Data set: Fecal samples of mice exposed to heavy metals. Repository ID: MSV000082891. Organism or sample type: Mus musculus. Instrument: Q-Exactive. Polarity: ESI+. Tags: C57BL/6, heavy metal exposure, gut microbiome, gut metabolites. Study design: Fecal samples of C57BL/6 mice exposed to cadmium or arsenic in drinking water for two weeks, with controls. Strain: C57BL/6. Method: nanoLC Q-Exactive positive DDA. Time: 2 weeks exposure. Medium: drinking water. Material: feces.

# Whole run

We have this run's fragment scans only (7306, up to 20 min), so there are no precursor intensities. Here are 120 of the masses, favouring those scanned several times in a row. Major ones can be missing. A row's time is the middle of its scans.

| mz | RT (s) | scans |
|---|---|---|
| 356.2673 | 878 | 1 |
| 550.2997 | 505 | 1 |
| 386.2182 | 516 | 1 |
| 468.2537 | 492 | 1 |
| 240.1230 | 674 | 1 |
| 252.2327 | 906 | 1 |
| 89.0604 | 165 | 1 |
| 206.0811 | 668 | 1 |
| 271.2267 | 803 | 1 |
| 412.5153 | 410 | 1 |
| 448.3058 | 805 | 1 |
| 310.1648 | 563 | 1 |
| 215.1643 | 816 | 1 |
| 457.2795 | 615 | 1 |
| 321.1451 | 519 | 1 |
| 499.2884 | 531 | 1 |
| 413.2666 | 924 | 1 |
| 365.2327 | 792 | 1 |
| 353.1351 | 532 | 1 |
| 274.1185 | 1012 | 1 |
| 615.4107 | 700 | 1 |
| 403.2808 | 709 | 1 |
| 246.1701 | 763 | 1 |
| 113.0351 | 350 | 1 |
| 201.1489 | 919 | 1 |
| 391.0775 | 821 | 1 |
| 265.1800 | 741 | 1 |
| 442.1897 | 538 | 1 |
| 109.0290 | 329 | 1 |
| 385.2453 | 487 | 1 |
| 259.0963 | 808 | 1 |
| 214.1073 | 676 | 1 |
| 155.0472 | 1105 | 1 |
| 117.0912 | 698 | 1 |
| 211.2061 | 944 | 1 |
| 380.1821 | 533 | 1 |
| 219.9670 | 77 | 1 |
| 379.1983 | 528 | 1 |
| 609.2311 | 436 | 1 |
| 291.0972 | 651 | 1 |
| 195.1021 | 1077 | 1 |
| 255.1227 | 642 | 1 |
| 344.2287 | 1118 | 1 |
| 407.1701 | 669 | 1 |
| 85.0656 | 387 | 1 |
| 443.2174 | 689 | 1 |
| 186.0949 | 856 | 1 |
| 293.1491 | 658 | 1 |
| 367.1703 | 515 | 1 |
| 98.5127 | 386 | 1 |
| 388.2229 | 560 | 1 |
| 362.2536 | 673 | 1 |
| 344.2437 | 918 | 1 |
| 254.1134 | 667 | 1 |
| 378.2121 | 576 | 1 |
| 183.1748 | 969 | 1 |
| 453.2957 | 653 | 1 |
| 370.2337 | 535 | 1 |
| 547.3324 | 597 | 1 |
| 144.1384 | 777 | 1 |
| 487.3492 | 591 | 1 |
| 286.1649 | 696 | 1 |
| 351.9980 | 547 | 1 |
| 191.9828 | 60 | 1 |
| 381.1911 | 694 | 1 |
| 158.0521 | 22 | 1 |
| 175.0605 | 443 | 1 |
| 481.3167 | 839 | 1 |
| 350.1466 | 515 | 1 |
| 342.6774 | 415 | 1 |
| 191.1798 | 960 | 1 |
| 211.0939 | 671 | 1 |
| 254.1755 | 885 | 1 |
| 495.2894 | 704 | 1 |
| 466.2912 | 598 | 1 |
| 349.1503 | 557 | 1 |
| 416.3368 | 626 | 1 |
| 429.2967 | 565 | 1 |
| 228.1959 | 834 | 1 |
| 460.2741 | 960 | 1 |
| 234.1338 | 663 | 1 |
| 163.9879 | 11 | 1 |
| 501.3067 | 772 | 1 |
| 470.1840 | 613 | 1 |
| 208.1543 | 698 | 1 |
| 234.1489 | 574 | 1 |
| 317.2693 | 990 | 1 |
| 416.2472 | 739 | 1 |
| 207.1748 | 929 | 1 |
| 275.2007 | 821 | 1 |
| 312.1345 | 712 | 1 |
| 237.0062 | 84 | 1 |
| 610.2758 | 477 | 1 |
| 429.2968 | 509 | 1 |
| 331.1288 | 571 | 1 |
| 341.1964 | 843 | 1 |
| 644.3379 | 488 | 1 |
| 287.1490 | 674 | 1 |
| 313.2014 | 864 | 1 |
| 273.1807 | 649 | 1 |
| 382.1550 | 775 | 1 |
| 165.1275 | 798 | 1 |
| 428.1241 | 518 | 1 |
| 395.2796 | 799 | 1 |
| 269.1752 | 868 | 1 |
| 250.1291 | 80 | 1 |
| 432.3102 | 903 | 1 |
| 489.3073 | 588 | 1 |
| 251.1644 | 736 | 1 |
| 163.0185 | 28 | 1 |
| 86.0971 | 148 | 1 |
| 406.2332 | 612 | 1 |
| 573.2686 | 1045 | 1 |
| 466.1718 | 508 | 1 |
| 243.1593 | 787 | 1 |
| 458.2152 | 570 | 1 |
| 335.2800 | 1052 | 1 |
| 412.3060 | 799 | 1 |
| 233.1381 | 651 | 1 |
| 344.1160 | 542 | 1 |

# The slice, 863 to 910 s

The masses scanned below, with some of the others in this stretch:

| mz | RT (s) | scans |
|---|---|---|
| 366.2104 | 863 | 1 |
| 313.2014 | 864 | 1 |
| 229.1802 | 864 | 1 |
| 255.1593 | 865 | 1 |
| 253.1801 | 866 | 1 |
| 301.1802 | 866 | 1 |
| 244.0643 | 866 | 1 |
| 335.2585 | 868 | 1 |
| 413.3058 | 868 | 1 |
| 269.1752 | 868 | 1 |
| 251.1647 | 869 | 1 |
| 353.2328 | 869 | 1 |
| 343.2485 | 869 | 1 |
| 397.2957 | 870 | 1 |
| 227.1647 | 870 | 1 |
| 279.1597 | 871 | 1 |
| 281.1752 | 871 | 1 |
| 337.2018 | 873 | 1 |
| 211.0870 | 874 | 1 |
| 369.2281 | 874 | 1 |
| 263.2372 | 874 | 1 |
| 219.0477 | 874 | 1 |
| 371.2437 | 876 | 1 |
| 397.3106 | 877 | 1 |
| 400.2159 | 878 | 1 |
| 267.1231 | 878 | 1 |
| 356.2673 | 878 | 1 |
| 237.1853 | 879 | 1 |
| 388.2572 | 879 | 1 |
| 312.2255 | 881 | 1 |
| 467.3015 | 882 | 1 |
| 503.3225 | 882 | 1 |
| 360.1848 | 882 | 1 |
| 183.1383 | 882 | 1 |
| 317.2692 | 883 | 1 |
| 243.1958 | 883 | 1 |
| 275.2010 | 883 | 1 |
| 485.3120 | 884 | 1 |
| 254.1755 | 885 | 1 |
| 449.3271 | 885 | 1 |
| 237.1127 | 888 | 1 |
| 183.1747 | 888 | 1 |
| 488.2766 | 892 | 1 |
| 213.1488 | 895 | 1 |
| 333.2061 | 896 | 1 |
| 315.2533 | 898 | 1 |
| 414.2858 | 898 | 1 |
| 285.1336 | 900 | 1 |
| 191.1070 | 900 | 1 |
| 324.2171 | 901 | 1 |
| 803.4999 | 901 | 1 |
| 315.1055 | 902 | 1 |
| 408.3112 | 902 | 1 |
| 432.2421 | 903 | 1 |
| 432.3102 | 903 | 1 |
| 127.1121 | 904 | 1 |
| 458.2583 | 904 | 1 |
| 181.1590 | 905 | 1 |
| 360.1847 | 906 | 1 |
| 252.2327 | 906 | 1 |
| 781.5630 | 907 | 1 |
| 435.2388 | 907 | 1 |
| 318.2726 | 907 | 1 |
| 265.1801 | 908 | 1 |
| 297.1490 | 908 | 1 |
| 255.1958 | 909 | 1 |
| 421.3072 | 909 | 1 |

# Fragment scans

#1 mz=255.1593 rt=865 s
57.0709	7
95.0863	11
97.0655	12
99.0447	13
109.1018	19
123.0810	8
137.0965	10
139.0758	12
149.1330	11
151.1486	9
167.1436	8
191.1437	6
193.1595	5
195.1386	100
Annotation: Composition C14H23O4+; not identified further. Confidence 0.99.
Peak formulas, by exact mass:
  195.1386 = C12H19O2+ (loss of C2H4O2)
  193.1595 = C13H21O+ (loss of CH2O3)
  191.1437 = C13H19O+ (loss of CH2O2 + H2O)
  167.1436 = C11H19O+ (loss of C3H4O3)
  151.1486 = C11H19+ (loss of C3H4O4)
  149.1330 = C11H17+ (loss of C3H6O4)
  139.0758 = C8H11O2+ (loss of C6H12O2)
  137.0965 = C9H13O+ (loss of C5H10O3)
  123.0810 = C8H11O+ (loss of C6H12O3)
  109.1018 = C8H13+ (loss of C6H10O4)
  99.0447 = C5H7O2+ (loss of C9H16O2)
  97.0655 = C6H9O+ (loss of C8H14O3)
  95.0863 = C7H11+ (loss of C7H12O4)
  57.0709 = C4H9+ (loss of C10H14O4)

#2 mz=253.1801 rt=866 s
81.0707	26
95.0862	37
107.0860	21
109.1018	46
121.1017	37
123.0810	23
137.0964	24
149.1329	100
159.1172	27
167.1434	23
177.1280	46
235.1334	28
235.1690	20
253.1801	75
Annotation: Composition C15H25O3+; not identified further. Confidence 1.00.
Peak formulas, by exact mass:
  253.1801 = C15H25O3+ precursor
  235.1690 = C15H23O2+ (loss of H2O)
  177.1280 = C12H17O+ (loss of C3H8O2)
  167.1434 = C11H19O+ (loss of C4H6O2)
  159.1172 = C12H15+
  149.1329 = C11H17+ (loss of C4H8O3)
  137.0964 = C9H13O+ (loss of C6H12O2)
  123.0810 = C8H11O+ (loss of C7H14O2)
  121.1017 = C9H13+ (loss of C6H12O3)
  109.1018 = C8H13+ (loss of C7H12O3)
  107.0860 = C8H11+ (loss of C7H14O3)
  95.0862 = C7H11+ (loss of C8H14O3)
  81.0707 = C6H9+ (loss of C9H16O3)

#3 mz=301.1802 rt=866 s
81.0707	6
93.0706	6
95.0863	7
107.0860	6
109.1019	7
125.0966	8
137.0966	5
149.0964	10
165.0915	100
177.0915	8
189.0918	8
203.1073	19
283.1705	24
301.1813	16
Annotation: Composition C19H25O3+; not identified further. Confidence 0.96.
Peak formulas, by exact mass:
  301.1813 = C19H25O3+ precursor
  283.1705 = C19H23O2+ (loss of H2O)
  203.1073 = C13H15O2+ (loss of C6H10O)
  189.0918 = C12H13O2+ (loss of C7H12O)
  177.0915 = C11H13O2+ (loss of C8H12O)
  165.0915 = C10H13O2+ (loss of C9H12O)
  149.0964 = C10H13O+ (loss of C9H12O2)
  137.0966 = C9H13O+ (loss of C10H12O2)
  125.0966 = C8H13O+ (loss of C11H12O2)
  109.1019 = C8H13+ (loss of C11H12O3)
  107.0860 = C8H11+ (loss of C11H14O3)
  95.0863 = C7H11+
  93.0706 = C7H9+
  81.0707 = C6H9+

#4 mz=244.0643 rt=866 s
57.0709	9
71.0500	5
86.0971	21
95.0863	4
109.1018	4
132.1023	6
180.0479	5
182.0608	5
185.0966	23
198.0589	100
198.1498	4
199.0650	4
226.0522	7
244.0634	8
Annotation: C10H14NO4S+; most likely C10H13NO4S as [M+H]+. No structure assigned. Confidence 0.81. Class: Carboxylic acids and derivatives.
Peak formulas, by exact mass:
  244.0634 = C10H14NO4S+ precursor
  198.0589 = C9H12NO2S+ (loss of CH2O2)
  180.0479 = C9H10NOS+ (loss of CH2O2 + H2O)
  71.0500 = C4H7O+ (loss of C6H7NO3S)
  57.0709 = C4H9+ (loss of C6H5NO4S)

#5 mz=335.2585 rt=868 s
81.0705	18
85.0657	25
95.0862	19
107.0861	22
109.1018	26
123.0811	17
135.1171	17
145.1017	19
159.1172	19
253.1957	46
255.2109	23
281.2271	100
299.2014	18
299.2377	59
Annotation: C21H35O3+; most likely C21H34O3 as [M+H]+. No structure assigned. Confidence 0.84. Class: Steroids and steroid derivatives.
Candidates for C21H34O3 [M+H]+, with the chance of each:
  CC(=O)C1CCC2C3CC(O)C4CC(O)CCC4(C)C3CCC12C, p=0.17
  5alpha-pregnan-3alpha,11beta-diol-20-one, CC(=O)C1CCC2C3CCC4CC(O)CCC4(C)C3C(O)CC12C, p=0.15
  CC(=O)C1(O)CCC2C3CCC4CC(O)CCC4(C)C3CCC21C, p=0.12
  3alpha,12alpha-Dihydroxy-5beta-pregnan-20-one, CC(=O)C1CCC2C3CCC4CC(O)CCC4(C)C3CC(O)C12C, p=0.09
  CC(=O)C1CC(O)C2C3CCC4CCCCC4(C)C3CC(O)C12C, p=0.04
  other, p=0.43
Peak formulas, by exact mass:
  299.2377 = C21H31O+ (loss of 2 H2O)
  281.2271 = C21H29+ (loss of 3 H2O)
  255.2109 = C19H27+
  253.1957 = C19H25+
  159.1172 = C12H15+ (loss of C9H20O3)
  145.1017 = C11H13+ (loss of C10H22O3)
  135.1171 = C10H15+
  123.0811 = C8H11O+
  109.1018 = C8H13+
  107.0861 = C8H11+
  95.0862 = C7H11+
  85.0657 = C5H9O+
  81.0705 = C6H9+

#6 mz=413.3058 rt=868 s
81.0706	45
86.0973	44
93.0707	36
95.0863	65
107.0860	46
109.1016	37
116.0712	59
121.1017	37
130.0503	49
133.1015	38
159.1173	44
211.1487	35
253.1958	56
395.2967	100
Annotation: Neutral losses: H2O to 395.2967. By mass alone: 159.1173 C12H15+, 133.1015 C10H13+, 130.0503 C5H8NO3+, 121.1017 C9H13+, 116.0712 C5H10NO2+, 109.1016 C8H13+, 107.0860 C8H11+, 95.0863 C7H11+, 93.0707 C7H9+, 86.0973 C5H12N+, 81.0706 C6H9+. Commonly read as 86.0973 (leucine or isoleucine immonium), though other structures fit.

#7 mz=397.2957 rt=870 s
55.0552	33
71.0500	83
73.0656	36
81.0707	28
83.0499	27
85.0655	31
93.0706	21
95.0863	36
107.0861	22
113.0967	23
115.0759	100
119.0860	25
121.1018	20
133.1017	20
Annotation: Ion formula probably C23H41O5+. Confidence 0.89.
Peak formulas, by exact mass:
  133.1017 = C10H13+
  121.1018 = C9H13+
  119.0860 = C9H11+
  115.0759 = C6H11O2+
  113.0967 = C7H13O+
  107.0861 = C8H11+
  95.0863 = C7H11+
  93.0706 = C7H9+
  85.0655 = C5H9O+
  83.0499 = C5H7O+
  81.0707 = C6H9+
  73.0656 = C4H9O+
  71.0500 = C4H7O+
  55.0552 = C4H7+

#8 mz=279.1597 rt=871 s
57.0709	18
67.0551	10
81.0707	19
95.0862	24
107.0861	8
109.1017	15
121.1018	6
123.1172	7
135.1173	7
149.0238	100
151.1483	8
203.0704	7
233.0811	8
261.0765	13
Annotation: [M+H]+ of C16H22O4; a weak lead is Dibutyl phthalate, CCCCOC(=O)c1ccccc1C(=O)OCCCC or something close to it. Confidence 0.64. Class: Benzene and substituted derivatives.
Peak formulas, by exact mass:
  151.1483 = C11H19+ (loss of C5H4O4)
  149.0238 = C8H5O3+ (loss of C8H18O)
  135.1173 = C10H15+ (loss of C6H8O4)
  123.1172 = C9H15+ (loss of C7H8O4)
  121.1018 = C9H13+ (loss of C7H10O4)
  109.1017 = C8H13+ (loss of C8H10O4)
  107.0861 = C8H11+ (loss of C8H12O4)
  95.0862 = C7H11+ (loss of C9H12O4)
  81.0707 = C6H9+ (loss of C10H14O4)
  67.0551 = C5H7+
  57.0709 = C4H9+

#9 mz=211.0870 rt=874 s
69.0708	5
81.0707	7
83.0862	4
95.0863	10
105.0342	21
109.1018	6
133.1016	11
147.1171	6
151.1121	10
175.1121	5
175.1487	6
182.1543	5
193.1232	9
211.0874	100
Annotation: Ion formula probably C13H11N2O+. The call may need more than this one scan.

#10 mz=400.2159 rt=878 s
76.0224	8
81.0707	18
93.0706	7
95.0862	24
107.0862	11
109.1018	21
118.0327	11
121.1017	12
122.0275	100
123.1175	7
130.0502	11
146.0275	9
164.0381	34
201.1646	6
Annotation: Candidate ion formulas, none certain: C20H34NO5S+ 0.74. Assuming C20H34NO5S+: fragment formulas: 201.1646 C15H21+, 164.0381 C5H10NO3S+, 146.0275 C5H8NO2S+, 130.0502 C5H8NO3+, 123.1175 C9H15+, 122.0275 C3H8NO2S+, 121.1017 C9H13+, 118.0327 C4H8NOS+, 109.1018 C8H13+, 107.0862 C8H11+, 95.0862 C7H11+, 93.0706 C7H9+, 81.0707 C6H9+, 76.0224 C2H6NS+.

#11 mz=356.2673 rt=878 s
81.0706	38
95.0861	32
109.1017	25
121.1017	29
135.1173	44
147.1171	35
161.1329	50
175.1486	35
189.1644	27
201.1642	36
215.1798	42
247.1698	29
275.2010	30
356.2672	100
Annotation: By mass alone: 161.1329 C12H17+, 147.1171 C11H15+, 135.1173 C10H15+, 121.1017 C9H13+, 109.1017 C8H13+, 95.0861 C7H11+, 81.0706 C6H9+.

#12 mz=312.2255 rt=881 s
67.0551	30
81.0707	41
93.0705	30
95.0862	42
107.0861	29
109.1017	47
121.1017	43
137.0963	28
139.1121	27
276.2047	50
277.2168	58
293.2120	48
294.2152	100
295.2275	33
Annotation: Ion formula probably C18H31O4+. What was isolated is the M+1 isotope of that ion. Confidence 0.77.

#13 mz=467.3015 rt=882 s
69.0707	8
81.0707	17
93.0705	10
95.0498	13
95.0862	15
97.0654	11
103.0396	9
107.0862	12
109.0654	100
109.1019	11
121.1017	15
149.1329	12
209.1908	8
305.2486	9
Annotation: Ion formula probably C26H43O7+. This ion alone may not settle the call. Confidence 0.77.
Peak formulas, by exact mass:
  305.2486 = C20H33O2+ (loss of C6H10O5)
  209.1908 = C14H25O+
  149.1329 = C11H17+
  121.1017 = C9H13+
  109.1019 = C8H13+
  109.0654 = C7H9O+
  107.0862 = C8H11+
  103.0396 = C4H7O3+
  97.0654 = C6H9O+
  95.0862 = C7H11+
  95.0498 = C6H7O+
  93.0705 = C7H9+
  81.0707 = C6H9+
  69.0707 = C5H9+

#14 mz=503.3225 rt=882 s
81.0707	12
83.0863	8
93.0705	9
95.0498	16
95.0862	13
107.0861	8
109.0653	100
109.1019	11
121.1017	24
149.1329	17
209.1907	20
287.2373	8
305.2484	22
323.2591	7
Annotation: Ion formula probably C26H47O9+. Confidence 0.63.
Peak formulas, by exact mass:
  323.2591 = C20H35O3+ (loss of C6H12O6)
  305.2484 = C20H33O2+ (loss of C6H14O7)
  209.1907 = C14H25O+
  149.1329 = C11H17+
  121.1017 = C9H13+
  109.1019 = C8H13+
  109.0653 = C7H9O+
  107.0861 = C8H11+
  95.0862 = C7H11+
  95.0498 = C6H7O+
  93.0705 = C7H9+
  83.0863 = C6H11+
  81.0707 = C6H9+

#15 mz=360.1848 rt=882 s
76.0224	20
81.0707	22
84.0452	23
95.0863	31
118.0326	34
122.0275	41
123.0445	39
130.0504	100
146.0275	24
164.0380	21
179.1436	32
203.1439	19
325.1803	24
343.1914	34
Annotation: Ion formula probably C17H30NO5S+. Confidence 0.82.
Peak formulas, by exact mass:
  203.1439 = C14H19O+
  179.1436 = C12H19O+ (loss of C5H11NO4S)
  164.0380 = C5H10NO3S+ (loss of C12H20O2)
  146.0275 = C5H8NO2S+
  130.0504 = C5H8NO3+
  123.0445 = C7H7O2+
  122.0275 = C3H8NO2S+
  118.0326 = C4H8NOS+
  95.0863 = C7H11+
  84.0452 = C4H6NO+
  81.0707 = C6H9+
  76.0224 = C2H6NS+

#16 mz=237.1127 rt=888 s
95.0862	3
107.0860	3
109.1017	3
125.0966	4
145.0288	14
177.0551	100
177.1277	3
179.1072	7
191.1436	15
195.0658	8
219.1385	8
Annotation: [M+H]+ of C13H16O4; a weak lead is propan-2-yl (E)-3-(4-hydroxy-3-methoxyphenyl)prop-2-enoate, COc1cc(C=CC(=O)OC(C)C)ccc1O or something close to it. Confidence 0.50.
Candidates for C13H16O4 [M+H]+, with the chance of each:
  propan-2-yl (E)-3-(4-hydroxy-3-methoxyphenyl)prop-2-enoate, COc1cc(C=CC(=O)OC(C)C)ccc1O, p=0.22
  propyl (E)-3-(4-hydroxy-3-methoxyphenyl)prop-2-enoate, CCCOC(=O)C=Cc1ccc(O)c(OC)c1, p=0.12
  other, p=0.66
Peak formulas, by exact mass:
  195.0658 = C10H11O4+ (loss of C3H6)
  179.1072 = C11H15O2+ (loss of C2H2O2)
  177.0551 = C10H9O3+ (loss of C3H8O)

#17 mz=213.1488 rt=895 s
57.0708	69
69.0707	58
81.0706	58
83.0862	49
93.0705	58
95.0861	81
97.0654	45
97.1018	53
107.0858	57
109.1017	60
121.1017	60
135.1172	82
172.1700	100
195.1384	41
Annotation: Composition C12H21O3+; not identified further. Confidence 1.00.
Peak formulas, by exact mass:
  195.1384 = C12H19O2+ (loss of H2O)
  135.1172 = C10H15+ (loss of C2H6O3)
  121.1017 = C9H13+ (loss of C3H8O3)
  109.1017 = C8H13+ (loss of C4H8O3)
  107.0858 = C8H11+ (loss of C4H10O3)
  97.1018 = C7H13+ (loss of C5H8O3)
  97.0654 = C6H9O+ (loss of C6H12O2)
  95.0861 = C7H11+ (loss of C5H10O3)
  93.0705 = C7H9+ (loss of C5H12O3)
  83.0862 = C6H11+ (loss of C6H10O3)
  81.0706 = C6H9+ (loss of C6H12O3)
  69.0707 = C5H9+ (loss of C7H12O3)
  57.0708 = C4H9+ (loss of C8H12O3)

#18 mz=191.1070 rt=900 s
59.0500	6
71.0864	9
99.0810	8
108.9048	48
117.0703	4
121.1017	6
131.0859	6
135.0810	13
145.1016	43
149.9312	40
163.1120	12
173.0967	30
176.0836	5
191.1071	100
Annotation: C12H15O2+; most likely C12H14O2 as [M+H]+. No structure assigned. Confidence 0.74.
Candidates for C12H14O2 [M+H]+, with the chance of each:
  Ligustilide, CCCC=C1OC(=O)C2=C1CCC=C2, p=0.27
  2-methylidene-6-oxatetracyclo[6.4.0.01,5.03,8]dodecan-7-one, C=C1C2CC3OC(=O)C24CCCCC134, p=0.06
  other, p=0.67
Peak formulas, by exact mass:
  191.1071 = C12H15O2+ precursor
  176.0836 = C11H12O2+•
  173.0967 = C12H13O+ (loss of H2O)
  163.1120 = C11H15O+ (loss of CO)
  145.1016 = C11H13+ (loss of CH2O2)
  135.0810 = C9H11O+ (loss of C3H4O)
  131.0859 = C10H11+ (loss of C2H4O2)
  121.1017 = C9H13+ (loss of C3H2O2)
  117.0703 = C9H9+ (loss of C3H6O2)
  99.0810 = C6H11O+ (loss of C6H4O)
  71.0864 = C5H11+ (loss of C7H4O2)
  59.0500 = C3H7O+ (loss of C9H8O)

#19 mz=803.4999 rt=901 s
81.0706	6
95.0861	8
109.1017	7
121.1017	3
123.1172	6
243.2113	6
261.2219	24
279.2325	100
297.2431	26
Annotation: By mass alone: 123.1172 C9H15+, 109.1017 C8H13+, 95.0861 C7H11+, 81.0706 C6H9+.

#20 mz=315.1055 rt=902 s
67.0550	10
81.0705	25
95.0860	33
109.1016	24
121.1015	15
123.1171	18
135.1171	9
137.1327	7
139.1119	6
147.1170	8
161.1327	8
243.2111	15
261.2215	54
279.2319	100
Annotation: By mass alone: 161.1327 C12H17+, 147.1170 C11H15+, 135.1171 C10H15+, 121.1015 C9H13+, 109.1016 C8H13+, 95.0860 C7H11+, 81.0705 C6H9+, 67.0550 C5H7+.

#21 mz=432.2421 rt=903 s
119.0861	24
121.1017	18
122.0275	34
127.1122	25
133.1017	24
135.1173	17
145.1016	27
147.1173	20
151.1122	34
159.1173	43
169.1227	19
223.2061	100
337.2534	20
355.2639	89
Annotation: C21H38NO6S+; most likely C21H37NO6S as [M+H]+. No structure assigned. A better scan would help confirm this. Confidence 0.87.
Peak formulas, by exact mass:
  223.2061 = C15H27O+
  169.1227 = C10H17O2+
  159.1173 = C12H15+
  151.1122 = C10H15O+
  147.1173 = C11H15+
  145.1016 = C11H13+
  135.1173 = C10H15+
  133.1017 = C10H13+
  127.1122 = C8H15O+
  122.0275 = C3H8NO2S+
  121.1017 = C9H13+
  119.0861 = C9H11+

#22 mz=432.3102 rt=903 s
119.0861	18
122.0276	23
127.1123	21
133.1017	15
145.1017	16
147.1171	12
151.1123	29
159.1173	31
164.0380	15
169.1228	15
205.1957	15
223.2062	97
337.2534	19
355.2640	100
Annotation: Ion formula probably C26H42NO4+. Confidence 0.70.
Peak formulas, by exact mass:
  355.2640 = C24H35O2+ (loss of C2H7NO2)
  337.2534 = C24H33O+
  223.2062 = C15H27O+
  205.1957 = C15H25+
  169.1228 = C10H17O2+
  159.1173 = C12H15+
  151.1123 = C10H15O+
  147.1171 = C11H15+
  145.1017 = C11H13+
  133.1017 = C10H13+
  127.1123 = C8H15O+
  119.0861 = C9H11+

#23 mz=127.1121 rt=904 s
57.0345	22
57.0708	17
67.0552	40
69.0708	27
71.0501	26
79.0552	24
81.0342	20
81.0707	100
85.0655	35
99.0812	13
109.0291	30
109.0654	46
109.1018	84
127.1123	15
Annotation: C8H15O+; most likely C8H14O as [M+H]+. No structure assigned. Confidence 0.86.
Peak formulas, by exact mass:
  127.1123 = C8H15O+ precursor
  109.1018 = C8H13+ (loss of H2O)
  99.0812 = C6H11O+ (loss of C2H4)
  85.0655 = C5H9O+ (loss of C3H6)
  81.0707 = C6H9+ (loss of C2H6O)
  79.0552 = C6H7+
  71.0501 = C4H7O+ (loss of C4H8)
  69.0708 = C5H9+ (loss of C3H6O)
  67.0552 = C5H7+ (loss of C3H8O)
  57.0708 = C4H9+ (loss of C4H6O)
  57.0345 = C3H5O+ (loss of C5H10)

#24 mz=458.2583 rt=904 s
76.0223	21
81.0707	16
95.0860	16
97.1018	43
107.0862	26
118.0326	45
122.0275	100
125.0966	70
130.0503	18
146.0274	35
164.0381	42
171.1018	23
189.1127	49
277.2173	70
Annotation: C23H40NO6S+; most likely C23H39NO6S as [M+H]+. No structure assigned. Confidence 0.90.
Candidates for C23H39NO6S [M+H]+, with the chance of each:
  CCCCCC=CC(CC(=O)CCCCCCCC(=O)O)SCC(NC(C)=O)C(=O)O (in silico), p=0.13
  other, p=0.87
Peak formulas, by exact mass:
  277.2173 = C18H29O2+ (loss of C5H11NO4S)
  189.1127 = C9H17O4+
  171.1018 = C9H15O3+
  164.0381 = C5H10NO3S+
  146.0274 = C5H8NO2S+
  130.0503 = C5H8NO3+
  125.0966 = C8H13O+
  122.0275 = C3H8NO2S+
  118.0326 = C4H8NOS+
  107.0862 = C8H11+
  97.1018 = C7H13+
  95.0860 = C7H11+
  81.0707 = C6H9+
  76.0223 = C2H6NS+

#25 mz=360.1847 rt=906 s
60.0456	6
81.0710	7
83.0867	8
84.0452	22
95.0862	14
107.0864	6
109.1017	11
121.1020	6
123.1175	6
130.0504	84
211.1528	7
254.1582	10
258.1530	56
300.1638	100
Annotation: C17H30NO5S+; most likely C17H29NO5S as [M+H]+. No structure assigned. Confidence 0.89. Class: Carboxylic acids and derivatives.
Candidates for C17H29NO5S [M+H]+, with the chance of each:
  CCCCCCCCC1OC(=O)CC1SCC(NC(C)=O)C(=O)O (in silico), p=0.17
  other, p=0.83
Peak formulas, by exact mass:
  300.1638 = C15H26NO3S+ (loss of C2H4O2)
  258.1530 = C13H24NO2S+ (loss of C4H6O3)
  254.1582 = C14H24NOS+ (loss of C3H6O4)
  211.1528 = C13H23S+ (loss of C4H7NO5)
  130.0504 = C5H8NO3+
  123.1175 = C9H15+
  121.1020 = C9H13+
  109.1017 = C8H13+
  107.0864 = C8H11+
  95.0862 = C7H11+
  84.0452 = C4H6NO+
  83.0867 = C6H11+
  81.0710 = C6H9+
  60.0456 = C2H6NO+

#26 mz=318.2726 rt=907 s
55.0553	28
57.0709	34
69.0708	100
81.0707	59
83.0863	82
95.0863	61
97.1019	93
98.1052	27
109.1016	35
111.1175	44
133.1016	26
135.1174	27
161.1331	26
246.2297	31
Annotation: C18H37O4+; most likely C18H36O4 as [M+H]+. No structure assigned. What was isolated is the M+1 isotope of that ion. Confidence 0.80.

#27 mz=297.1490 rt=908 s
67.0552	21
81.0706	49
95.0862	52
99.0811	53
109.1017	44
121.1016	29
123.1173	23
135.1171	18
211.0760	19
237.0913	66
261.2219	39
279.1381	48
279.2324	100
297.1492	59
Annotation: Composition C19H21O3+; not identified further. Confidence 0.99.
Peak formulas, by exact mass:
  297.1492 = C19H21O3+ precursor
  279.1381 = C19H19O2+ (loss of H2O)
  237.0913 = C16H13O2+ (loss of C3H8O)
  211.0760 = C14H11O2+ (loss of C5H10O)
  135.1171 = C10H15+ (loss of C9H6O3)
  123.1173 = C9H15+ (loss of C10H6O3)
  121.1016 = C9H13+ (loss of C10H8O3)
  109.1017 = C8H13+ (loss of C11H8O3)
  99.0811 = C6H11O+ (loss of C13H10O2)
  95.0862 = C7H11+
  81.0706 = C6H9+
  67.0552 = C5H7+

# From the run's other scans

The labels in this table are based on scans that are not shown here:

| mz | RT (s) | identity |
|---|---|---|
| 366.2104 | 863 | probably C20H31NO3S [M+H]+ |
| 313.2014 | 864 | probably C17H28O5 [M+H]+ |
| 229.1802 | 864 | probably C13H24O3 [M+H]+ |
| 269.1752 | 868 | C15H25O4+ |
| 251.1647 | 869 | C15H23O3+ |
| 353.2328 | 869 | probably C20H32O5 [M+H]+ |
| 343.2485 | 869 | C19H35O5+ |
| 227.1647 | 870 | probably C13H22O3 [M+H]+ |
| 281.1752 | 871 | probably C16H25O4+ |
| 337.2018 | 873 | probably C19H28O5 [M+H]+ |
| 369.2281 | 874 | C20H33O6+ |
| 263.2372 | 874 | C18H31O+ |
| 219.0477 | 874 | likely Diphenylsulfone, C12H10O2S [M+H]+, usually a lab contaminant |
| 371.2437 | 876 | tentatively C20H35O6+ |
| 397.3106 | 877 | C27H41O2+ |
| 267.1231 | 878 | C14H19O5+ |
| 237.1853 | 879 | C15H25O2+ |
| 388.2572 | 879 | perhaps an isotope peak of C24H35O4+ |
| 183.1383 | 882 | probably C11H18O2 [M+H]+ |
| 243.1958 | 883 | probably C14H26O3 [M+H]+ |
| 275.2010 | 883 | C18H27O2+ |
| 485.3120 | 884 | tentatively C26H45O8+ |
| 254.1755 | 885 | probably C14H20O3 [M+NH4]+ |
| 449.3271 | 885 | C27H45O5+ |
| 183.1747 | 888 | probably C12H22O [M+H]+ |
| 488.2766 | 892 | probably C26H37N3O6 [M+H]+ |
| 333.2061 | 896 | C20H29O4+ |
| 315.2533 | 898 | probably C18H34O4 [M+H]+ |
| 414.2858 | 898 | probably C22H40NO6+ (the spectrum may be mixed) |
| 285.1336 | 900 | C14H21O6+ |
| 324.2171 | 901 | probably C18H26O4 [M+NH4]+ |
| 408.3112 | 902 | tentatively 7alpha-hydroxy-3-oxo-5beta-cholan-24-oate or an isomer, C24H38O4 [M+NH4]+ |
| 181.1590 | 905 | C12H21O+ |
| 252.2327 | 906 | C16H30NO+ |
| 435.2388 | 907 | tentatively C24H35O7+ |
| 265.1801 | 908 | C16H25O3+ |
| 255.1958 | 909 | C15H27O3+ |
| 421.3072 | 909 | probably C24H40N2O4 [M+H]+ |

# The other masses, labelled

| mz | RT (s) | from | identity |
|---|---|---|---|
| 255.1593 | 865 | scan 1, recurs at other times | C14H23O4+ (perhaps background, or a peak's tail) |
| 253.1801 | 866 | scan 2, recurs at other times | C15H25O3+ (perhaps background, or a peak's tail) |
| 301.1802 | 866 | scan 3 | C19H25O3+ |
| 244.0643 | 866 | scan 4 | probably C10H13NO4S [M+H]+ |
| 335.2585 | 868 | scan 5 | probably C21H34O3 [M+H]+ |
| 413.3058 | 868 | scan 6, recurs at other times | unassigned (perhaps background, or a peak's tail) |
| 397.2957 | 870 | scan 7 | tentatively C23H41O5+ |
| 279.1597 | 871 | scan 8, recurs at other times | tentatively Dibutyl phthalate or an isomer, C16H22O4 [M+H]+, usually a lab contaminant (perhaps background, or a peak's tail) |
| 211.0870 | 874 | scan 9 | tentatively C13H11N2O+ |
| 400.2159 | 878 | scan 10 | unassigned |
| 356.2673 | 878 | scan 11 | unassigned |
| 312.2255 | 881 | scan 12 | perhaps an isotope peak of C18H31O4+ |
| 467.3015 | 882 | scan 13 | tentatively C26H43O7+ |
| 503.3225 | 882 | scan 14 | tentatively C26H47O9+ |
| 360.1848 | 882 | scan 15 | tentatively C17H30NO5S+ |
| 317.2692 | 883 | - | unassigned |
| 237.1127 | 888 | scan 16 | tentatively propan-2-yl (E)-3-(4-hydroxy-3-methoxyphenyl)prop-2-enoate or an isomer, C13H16O4 [M+H]+ |
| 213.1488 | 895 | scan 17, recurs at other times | C12H21O3+ (perhaps background, or a peak's tail) |
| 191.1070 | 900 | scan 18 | probably C12H14O2 [M+H]+ |
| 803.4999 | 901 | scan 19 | unassigned |
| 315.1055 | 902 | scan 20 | unassigned |
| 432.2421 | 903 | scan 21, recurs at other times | probably C21H37NO6S [M+H]+ (perhaps background, or a peak's tail) |
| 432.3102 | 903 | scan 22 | tentatively C26H42NO4+ |
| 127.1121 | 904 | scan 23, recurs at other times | probably C8H14O [M+H]+ (perhaps background, or a peak's tail) |
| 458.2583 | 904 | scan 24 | probably C23H39NO6S [M+H]+ |
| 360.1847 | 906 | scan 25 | probably C17H29NO5S [M+H]+ |
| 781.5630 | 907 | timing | probably [2M+H]+ of the molecule that gives 408.3112 (tentatively 7alpha-hydroxy-3-oxo-5beta-cholan-24-oate or an isomer) |
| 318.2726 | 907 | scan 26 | perhaps an isotope peak of C18H37O4+ |
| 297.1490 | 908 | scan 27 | C19H21O3+ |

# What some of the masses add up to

- At 902 s, 2 masses probably come from one molecule, tentatively 7alpha-hydroxy-3-oxo-5beta-cholan-24-oate or an isomer (C24H38O4): 408.3112 [M+NH4]+ and 781.5630 [2M+H]+.